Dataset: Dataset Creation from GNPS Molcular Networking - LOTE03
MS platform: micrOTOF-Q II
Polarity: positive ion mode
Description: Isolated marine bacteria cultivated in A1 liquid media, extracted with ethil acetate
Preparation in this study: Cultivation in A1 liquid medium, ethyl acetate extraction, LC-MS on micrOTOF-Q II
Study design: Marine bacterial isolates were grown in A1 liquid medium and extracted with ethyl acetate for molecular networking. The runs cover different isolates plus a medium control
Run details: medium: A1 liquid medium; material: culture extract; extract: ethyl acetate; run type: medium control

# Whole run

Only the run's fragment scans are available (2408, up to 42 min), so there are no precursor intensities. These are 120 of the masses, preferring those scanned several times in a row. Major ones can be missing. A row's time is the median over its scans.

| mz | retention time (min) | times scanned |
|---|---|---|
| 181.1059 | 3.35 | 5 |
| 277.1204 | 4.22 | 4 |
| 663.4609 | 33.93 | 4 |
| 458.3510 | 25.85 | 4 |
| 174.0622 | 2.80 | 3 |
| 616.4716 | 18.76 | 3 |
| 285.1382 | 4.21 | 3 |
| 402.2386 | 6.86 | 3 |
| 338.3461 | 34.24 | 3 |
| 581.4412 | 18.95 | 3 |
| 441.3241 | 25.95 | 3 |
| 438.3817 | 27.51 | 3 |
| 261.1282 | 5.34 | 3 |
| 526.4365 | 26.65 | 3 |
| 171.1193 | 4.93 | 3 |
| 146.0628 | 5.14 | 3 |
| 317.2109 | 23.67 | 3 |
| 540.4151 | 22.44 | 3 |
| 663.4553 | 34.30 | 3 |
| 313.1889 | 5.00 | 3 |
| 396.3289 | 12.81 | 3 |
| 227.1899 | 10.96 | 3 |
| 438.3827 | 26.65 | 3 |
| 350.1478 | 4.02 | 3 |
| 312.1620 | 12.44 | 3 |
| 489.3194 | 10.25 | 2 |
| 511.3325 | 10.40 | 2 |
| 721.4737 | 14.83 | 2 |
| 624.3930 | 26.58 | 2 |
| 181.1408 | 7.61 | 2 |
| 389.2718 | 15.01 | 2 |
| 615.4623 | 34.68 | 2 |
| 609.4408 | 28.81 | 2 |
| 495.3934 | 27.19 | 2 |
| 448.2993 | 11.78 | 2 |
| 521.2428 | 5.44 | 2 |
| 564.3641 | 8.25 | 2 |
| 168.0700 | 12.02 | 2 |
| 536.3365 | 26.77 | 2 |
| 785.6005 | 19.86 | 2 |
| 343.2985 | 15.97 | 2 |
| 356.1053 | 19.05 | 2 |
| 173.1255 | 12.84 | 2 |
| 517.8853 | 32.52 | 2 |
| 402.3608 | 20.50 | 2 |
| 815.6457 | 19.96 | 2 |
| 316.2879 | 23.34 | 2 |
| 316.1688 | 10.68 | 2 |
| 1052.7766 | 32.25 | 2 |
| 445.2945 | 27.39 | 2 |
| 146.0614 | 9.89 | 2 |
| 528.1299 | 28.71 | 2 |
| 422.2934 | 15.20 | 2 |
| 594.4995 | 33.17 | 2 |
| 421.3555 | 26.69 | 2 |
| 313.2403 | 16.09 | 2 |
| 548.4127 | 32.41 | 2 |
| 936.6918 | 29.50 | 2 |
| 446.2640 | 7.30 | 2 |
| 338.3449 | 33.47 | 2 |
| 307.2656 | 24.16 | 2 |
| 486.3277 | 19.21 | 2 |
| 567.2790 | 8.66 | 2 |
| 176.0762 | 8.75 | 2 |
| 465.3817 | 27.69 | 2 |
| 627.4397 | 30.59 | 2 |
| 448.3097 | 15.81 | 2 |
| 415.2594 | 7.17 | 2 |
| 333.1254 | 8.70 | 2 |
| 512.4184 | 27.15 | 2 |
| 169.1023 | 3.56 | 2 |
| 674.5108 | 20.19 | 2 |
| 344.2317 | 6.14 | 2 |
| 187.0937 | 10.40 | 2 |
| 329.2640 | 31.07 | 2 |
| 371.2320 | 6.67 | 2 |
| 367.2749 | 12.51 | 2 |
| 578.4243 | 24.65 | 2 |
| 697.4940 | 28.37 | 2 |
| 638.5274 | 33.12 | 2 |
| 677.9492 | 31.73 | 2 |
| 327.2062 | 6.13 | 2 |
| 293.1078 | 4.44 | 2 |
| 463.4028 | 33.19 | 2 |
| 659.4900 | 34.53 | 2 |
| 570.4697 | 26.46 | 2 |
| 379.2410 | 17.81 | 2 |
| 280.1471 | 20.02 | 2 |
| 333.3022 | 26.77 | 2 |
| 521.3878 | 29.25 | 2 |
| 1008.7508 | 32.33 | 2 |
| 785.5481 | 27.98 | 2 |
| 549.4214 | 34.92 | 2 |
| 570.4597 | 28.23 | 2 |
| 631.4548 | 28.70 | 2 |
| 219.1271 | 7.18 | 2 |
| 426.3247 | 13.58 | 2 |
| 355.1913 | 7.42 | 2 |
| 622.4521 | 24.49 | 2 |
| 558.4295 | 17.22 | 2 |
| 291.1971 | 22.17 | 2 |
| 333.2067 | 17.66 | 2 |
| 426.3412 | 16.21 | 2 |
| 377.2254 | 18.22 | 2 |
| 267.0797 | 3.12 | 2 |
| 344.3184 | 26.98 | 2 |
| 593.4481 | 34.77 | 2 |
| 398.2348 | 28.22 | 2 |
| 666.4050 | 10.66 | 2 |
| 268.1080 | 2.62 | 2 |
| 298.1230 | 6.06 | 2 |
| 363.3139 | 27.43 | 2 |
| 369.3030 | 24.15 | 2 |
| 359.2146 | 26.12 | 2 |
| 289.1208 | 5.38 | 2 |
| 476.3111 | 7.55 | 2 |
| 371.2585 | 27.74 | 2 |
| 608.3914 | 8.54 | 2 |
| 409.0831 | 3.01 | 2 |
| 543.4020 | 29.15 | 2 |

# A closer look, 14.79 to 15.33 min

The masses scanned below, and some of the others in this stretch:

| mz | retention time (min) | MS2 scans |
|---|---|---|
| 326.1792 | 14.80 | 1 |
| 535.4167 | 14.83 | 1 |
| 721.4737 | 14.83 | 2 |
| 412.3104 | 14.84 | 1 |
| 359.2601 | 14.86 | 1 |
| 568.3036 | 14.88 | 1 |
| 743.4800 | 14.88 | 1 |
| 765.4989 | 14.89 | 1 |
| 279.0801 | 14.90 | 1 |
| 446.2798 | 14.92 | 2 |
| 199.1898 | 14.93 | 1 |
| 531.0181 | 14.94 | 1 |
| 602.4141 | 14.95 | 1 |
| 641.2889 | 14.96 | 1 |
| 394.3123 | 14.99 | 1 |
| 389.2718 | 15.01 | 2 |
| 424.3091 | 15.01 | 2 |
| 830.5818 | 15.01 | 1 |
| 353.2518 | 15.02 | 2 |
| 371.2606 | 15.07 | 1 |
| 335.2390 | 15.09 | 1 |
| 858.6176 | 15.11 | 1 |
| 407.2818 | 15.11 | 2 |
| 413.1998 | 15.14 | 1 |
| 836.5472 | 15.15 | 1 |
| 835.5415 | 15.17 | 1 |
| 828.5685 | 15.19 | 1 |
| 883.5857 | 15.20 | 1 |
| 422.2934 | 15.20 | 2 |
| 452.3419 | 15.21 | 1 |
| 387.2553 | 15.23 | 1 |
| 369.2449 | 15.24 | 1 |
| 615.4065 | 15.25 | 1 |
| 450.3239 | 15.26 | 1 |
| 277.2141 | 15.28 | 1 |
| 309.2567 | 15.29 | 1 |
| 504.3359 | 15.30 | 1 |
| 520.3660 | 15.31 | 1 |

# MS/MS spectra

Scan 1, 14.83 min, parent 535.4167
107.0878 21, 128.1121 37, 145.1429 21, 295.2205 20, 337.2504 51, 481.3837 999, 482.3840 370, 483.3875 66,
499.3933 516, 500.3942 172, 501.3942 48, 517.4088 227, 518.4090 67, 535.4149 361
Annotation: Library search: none. No confident formula. Precursor loses 2 H2O to 499.3933, 3 H2O to 481.3837.

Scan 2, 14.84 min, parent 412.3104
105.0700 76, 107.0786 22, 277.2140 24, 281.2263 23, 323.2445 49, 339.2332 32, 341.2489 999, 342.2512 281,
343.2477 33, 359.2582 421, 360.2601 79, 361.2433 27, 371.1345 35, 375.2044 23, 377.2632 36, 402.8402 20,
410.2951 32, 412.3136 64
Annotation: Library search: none. Ranked ion formulas (unconfirmed): C23H42NO5+, score 0.34. Fragments with one fitting formula: 105.0700 C8H9+.

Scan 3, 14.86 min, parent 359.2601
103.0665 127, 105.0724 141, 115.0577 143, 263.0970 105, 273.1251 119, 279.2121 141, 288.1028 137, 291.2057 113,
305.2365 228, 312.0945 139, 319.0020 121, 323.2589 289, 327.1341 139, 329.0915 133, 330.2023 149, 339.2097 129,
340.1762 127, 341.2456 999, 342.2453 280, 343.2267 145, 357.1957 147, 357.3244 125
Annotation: Ion formula probably C23H35O3+. Much of the strong signal is not assigned to this ion.

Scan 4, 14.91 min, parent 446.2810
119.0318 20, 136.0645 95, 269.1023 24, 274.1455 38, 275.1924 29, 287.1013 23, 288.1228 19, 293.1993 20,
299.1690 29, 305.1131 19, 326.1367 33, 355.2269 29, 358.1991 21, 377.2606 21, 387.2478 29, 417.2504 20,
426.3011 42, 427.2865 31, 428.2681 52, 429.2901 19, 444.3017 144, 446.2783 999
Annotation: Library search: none. No confident formula. Precursor loses H2O to 428.2681.

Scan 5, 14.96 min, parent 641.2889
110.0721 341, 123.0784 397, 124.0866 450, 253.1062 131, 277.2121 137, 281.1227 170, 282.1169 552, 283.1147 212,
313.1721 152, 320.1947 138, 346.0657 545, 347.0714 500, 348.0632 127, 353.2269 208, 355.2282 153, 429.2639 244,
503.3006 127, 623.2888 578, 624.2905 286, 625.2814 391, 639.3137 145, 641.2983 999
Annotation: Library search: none. No confident formula. Fragments with one fitting formula: 124.0866 C6H10N3+.

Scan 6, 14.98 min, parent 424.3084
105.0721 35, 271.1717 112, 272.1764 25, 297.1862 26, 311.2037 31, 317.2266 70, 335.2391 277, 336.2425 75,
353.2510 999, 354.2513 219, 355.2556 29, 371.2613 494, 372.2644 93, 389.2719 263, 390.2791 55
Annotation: The ion is C24H42NO5+.

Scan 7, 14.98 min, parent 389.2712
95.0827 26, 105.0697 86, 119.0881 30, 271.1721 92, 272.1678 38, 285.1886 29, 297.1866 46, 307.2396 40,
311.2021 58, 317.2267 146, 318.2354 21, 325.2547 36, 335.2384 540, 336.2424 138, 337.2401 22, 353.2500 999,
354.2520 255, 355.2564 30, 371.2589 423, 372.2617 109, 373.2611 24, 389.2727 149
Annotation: The ion is C24H37O4+. Likely class: Steroids and steroid derivatives.
Annotated peaks:
  105.0697: C8H9+
  311.2021: C21H27O2+
  317.2267: C24H29+
  335.2384: C24H31O+
  353.2500: C24H33O2+
  371.2589: C24H35O3+
  389.2727: C24H37O4+ (precursor)

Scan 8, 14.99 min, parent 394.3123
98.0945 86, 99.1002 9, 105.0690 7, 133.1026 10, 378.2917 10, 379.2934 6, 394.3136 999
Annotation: The ion is C27H40NO+.

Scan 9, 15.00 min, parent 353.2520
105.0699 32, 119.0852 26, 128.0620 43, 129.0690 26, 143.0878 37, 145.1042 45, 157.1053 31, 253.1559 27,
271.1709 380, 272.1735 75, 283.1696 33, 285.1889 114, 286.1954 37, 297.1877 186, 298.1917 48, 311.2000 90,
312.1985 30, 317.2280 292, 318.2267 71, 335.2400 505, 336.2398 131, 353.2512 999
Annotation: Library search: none. No confident formula. Precursor loses H2O to 335.2400, 2 H2O to 317.2280, C4H8 to 297.1877. Fragments with one fitting formula: 119.0852 C9H11+, 105.0699 C8H9+.

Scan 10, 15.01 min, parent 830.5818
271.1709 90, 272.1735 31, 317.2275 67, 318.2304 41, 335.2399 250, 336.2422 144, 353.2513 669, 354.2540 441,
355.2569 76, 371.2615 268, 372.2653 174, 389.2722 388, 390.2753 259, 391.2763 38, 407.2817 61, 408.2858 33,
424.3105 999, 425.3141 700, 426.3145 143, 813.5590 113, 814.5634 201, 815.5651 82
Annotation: [2M+NH4]+ of C24H38O5; probably 7-Ketodeoxycholic acid, CC(CCC(=O)O)C1CCC2C3C(=O)CC4CC(O)CCC4(C)C3CC(O)C12C or a near isomer. Likely class: Steroids and steroid derivatives. This ion alone may not settle the call.
Annotated peaks:
  271.1709: C18H23O2+
  317.2275: C24H29+
  353.2513: C17H37O7+
  354.2540: C24H34O2+•
  371.2615: C27H33N+•
  372.2653: C24H36O3+•
  389.2722: C27H35NO+•
  390.2753: C24H38O4+•
  407.2817: C24H39O5+
  424.3105: C32H40+•
  814.5634: C48H78O10+•

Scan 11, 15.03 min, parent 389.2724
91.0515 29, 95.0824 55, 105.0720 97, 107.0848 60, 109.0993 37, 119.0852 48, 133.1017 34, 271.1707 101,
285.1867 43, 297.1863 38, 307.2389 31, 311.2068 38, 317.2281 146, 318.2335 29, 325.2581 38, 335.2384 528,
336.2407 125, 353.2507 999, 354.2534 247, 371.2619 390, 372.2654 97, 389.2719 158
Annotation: Comes out with scan 10, and together they fit one molecule, C24H38O5, as [2M+NH4]+ there and [M+H-H2O]+ here. So this ion is probably C24H37O4+.

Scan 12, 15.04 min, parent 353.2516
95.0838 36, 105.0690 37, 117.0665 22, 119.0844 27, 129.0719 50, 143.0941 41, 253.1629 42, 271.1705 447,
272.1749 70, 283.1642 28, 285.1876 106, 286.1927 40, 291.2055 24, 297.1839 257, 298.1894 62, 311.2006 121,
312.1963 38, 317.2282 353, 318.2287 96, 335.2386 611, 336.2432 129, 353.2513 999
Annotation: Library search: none. Ranked ion formulas (unconfirmed): C24H33O2+, score 0.91. Under C24H33O2+: fragment formulas: 335.2386 C24H31O+, 317.2282 C24H29+, 311.2006 C21H27O2+, 297.1839 C20H25O2+, 271.1705 C18H23O2+, 105.0690 C8H9+. Precursor loses H2O to 335.2386, 2 H2O to 317.2282, C3H6 to 311.2006, C5H8 to 285.1876.

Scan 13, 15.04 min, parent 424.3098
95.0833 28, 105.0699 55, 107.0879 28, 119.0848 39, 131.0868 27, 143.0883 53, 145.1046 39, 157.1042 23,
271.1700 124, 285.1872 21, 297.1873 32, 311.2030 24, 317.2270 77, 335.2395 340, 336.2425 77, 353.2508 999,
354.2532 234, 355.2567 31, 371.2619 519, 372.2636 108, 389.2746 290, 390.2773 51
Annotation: Appears at about the same time as scan 10, and together they fit one molecule, C24H38O5, as [2M+NH4]+ there and [M+NH4]+ here. That would make the ion C24H42NO5+.

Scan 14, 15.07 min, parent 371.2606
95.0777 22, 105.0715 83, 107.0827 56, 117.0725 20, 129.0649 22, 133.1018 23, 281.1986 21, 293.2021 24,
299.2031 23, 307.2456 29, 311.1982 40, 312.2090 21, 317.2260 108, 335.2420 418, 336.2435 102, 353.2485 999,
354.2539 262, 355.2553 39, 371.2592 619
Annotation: Elutes with scan 10, and the two masses fit one molecule, C24H38O5, as [2M+NH4]+ there and [M+H-2H2O]+ here. So this ion is probably C24H35O3+.
Annotated peaks:
  317.2260: C24H29+
  353.2485: C24H33O2+
  371.2592: C24H35O3+ (precursor)

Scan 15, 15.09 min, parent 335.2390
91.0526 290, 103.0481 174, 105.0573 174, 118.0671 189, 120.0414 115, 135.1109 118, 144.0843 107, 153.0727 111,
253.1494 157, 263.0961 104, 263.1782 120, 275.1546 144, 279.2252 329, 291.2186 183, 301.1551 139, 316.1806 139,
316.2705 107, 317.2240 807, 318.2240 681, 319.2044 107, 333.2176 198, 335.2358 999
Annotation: Ion formula probably C24H31O+. This ion alone may not settle the call. Much of the strong signal is not assigned to this ion.

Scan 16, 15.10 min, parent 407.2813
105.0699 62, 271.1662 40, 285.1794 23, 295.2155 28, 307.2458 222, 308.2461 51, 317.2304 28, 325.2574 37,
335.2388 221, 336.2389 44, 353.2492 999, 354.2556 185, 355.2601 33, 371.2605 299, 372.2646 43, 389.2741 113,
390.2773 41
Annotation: [M+H]+ of C24H38O5; probably 3-alpha-7-beta-12-keto, CC(CCC(=O)O)C1CCC2C3C(O)CC4CC(O)CCC4(C)C3CC(=O)C12C or a near isomer. Likely class: Steroids and steroid derivatives.
Structure candidates for C24H38O5 [M+H]+, most likely first:
  3-alpha-7-beta-12-keto, CC(CCC(=O)O)C1CCC2C3C(O)CC4CC(O)CCC4(C)C3CC(=O)C12C: 0.32
  3alpha,12beta-Dihydroxy-11-oxo-5beta-cholan-24-oic Acid, CC(CCC(=O)O)C1CCC2C3CCC4CC(O)CCC4(C)C3C(=O)C(O)C12C: 0.04
  3alpha,9alpha-Dihydroxy-11-oxo-5beta-cholan-24-oic Acid, CC(CCC(=O)O)C1CCC2C3CCC4CC(O)CCC4(C)C3(O)C(=O)CC12C: 0.03
  CC(CCC(=O)O)C1CCC2C3C(O)C(=O)C4CC(O)CCC4(C)C3CCC12C: 0.03
  none of these: 0.58
Annotated peaks:
  105.0699: C8H9+
  335.2388: C24H31O+
  353.2492: C24H33O2+
  354.2556: C24H34O2+•
  371.2605: C24H35O3+

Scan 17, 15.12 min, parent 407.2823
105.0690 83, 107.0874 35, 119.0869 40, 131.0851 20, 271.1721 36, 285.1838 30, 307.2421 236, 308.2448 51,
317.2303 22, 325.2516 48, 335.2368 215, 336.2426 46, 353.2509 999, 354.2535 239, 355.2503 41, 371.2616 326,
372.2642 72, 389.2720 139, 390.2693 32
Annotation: The ion is C24H39O5+.

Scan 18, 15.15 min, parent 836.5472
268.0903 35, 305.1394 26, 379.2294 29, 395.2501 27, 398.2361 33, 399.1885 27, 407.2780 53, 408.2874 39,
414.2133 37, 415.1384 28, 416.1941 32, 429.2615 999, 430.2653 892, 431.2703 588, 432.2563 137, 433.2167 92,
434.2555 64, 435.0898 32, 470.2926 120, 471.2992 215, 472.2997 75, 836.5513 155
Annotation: Ion formula probably C48H76NaO10+. The selected precursor is its M+1 isotope peak.

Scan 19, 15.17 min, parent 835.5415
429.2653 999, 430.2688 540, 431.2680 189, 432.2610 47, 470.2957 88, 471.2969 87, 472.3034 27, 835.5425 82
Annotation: Elutes with scan 16, and together they fit one molecule, C24H38O5, as [M+H]+ there and [2M+Na]+ here. That would make the ion C48H76NaO10+.
Annotated peaks:
  429.2653: C26H37O5+
  835.5425: C48H76NaO10+ (precursor)

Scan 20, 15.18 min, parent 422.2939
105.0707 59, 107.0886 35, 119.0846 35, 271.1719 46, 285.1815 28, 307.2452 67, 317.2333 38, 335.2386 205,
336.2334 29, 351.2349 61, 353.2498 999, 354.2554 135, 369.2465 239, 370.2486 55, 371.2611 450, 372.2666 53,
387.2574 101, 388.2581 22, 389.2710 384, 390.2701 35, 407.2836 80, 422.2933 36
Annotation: Likely formula C24H36O5 ([M+NH4]+, ion C24H40NO5+).

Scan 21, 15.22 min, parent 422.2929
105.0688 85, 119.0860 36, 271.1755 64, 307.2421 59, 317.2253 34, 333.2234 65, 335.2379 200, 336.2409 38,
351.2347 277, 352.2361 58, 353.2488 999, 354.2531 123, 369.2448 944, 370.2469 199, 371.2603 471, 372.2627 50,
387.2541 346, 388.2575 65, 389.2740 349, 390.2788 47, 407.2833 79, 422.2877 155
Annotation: Likely formula C24H36O5 ([M+NH4]+, ion C24H40NO5+).

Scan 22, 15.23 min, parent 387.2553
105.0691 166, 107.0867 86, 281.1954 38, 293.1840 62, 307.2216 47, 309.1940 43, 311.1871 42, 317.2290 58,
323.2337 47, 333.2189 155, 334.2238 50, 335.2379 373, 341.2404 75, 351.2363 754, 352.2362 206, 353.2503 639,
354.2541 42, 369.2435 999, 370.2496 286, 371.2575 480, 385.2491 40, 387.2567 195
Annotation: Appears at about the same time as scan 20, and the two masses fit one molecule, C24H36O5, as [M+NH4]+ there and [M+H-H2O]+ here. That would make the ion C24H35O4+.

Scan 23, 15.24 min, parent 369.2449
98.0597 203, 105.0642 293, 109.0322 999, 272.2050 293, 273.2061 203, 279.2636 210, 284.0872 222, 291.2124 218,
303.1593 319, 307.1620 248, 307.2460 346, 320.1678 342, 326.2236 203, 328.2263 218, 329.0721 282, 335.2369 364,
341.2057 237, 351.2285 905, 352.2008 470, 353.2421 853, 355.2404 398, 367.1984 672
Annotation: The ion is C24H33O3+. This ion alone may not settle the call. Much of the strong signal is not assigned to this ion.

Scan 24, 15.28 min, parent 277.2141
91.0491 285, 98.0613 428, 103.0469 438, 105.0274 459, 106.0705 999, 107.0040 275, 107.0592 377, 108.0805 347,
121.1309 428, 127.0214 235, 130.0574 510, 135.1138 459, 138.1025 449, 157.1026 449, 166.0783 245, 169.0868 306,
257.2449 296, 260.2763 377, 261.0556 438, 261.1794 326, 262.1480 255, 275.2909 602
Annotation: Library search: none. No confident formula.

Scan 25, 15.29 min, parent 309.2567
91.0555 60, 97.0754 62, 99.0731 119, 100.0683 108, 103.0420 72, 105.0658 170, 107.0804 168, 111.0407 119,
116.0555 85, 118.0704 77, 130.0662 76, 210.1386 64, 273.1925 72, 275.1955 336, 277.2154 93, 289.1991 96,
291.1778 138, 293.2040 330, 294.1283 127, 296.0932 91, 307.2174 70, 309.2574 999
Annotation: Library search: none. No confident formula. Fragments with one fitting formula: 105.0658 C3H9N2O2+, 91.0555 C7H7+.

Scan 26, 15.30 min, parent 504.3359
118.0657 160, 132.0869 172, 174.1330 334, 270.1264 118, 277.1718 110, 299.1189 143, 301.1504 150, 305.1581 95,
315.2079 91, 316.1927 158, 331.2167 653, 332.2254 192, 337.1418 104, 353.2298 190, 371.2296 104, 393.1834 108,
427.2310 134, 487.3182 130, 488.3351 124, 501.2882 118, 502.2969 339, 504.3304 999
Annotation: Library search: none. No confident formula. Fragments with one fitting formula: 118.0657 C8H8N+.

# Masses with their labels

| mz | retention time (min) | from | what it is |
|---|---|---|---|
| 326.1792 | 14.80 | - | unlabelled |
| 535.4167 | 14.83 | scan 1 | unlabelled |
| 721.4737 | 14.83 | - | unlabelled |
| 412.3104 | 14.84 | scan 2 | unlabelled |
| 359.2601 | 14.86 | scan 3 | tentatively C23H35O3+ (the spectrum may be mixed) |
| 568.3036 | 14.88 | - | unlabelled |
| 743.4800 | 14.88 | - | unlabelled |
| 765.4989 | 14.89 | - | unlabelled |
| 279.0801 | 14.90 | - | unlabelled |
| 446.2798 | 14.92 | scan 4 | unlabelled |
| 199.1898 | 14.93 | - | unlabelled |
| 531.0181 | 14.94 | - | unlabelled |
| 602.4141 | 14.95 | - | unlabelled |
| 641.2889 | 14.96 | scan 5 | unlabelled |
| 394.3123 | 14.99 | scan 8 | probably C27H40NO+ |
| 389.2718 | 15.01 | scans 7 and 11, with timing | probably [M+H-H2O]+ of the molecule that gives 830.5818 (likely 7-Ketodeoxycholic acid or an isomer) |
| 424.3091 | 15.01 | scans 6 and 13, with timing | probably [M+NH4]+ of the molecule that gives 830.5818 (likely 7-Ketodeoxycholic acid or an isomer) |
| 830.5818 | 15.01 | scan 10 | likely 7-Ketodeoxycholic acid or an isomer, C24H38O5 [2M+NH4]+ |
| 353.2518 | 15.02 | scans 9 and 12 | unlabelled |
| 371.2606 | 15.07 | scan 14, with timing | probably [M+H-2H2O]+ of the molecule that gives 407.2818 (likely 3-alpha-7-beta-12-keto or an isomer) |
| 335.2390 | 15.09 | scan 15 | tentatively C24H31O+ (the spectrum may be mixed) |
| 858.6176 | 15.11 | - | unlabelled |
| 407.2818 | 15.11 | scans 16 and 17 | likely 3-alpha-7-beta-12-keto or an isomer, C24H38O5 [M+H]+ |
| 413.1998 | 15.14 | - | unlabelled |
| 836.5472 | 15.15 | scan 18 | perhaps an isotope peak of C48H76NaO10+ |
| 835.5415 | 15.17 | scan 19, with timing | probably [2M+Na]+ of the molecule that gives 407.2818 (likely 3-alpha-7-beta-12-keto or an isomer) |
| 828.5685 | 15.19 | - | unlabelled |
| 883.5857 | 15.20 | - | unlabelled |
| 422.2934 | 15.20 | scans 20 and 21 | probably C24H36O5 [M+NH4]+ |
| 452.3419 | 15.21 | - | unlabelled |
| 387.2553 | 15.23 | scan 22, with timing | probably [M+H-H2O]+ of the molecule that gives 422.2934 (C24H36O5) |
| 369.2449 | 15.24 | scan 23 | probably C24H33O3+ (the spectrum may be mixed) |
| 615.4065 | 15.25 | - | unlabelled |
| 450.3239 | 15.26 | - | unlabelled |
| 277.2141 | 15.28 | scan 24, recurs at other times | unlabelled (perhaps background, or a peak's tail) |
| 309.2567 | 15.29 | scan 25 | unlabelled |
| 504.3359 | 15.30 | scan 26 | unlabelled |
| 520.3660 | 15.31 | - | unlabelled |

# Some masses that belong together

- At 15.01 min, 3 masses probably come from one molecule, likely 7-Ketodeoxycholic acid or an isomer (C24H38O5): 830.5818 [2M+NH4]+, 424.3091 [M+NH4]+ and 389.2718 [M+H-H2O]+.
- At 15.11 min, 3 masses probably come from one molecule, likely 3-alpha-7-beta-12-keto or an isomer (C24H38O5): 407.2818 [M+H]+, 371.2606 [M+H-2H2O]+ and 835.5415 [2M+Na]+.
- At 15.20 min, 2 masses probably come from one molecule, C24H36O5: 422.2934 [M+NH4]+ and 387.2553 [M+H-H2O]+.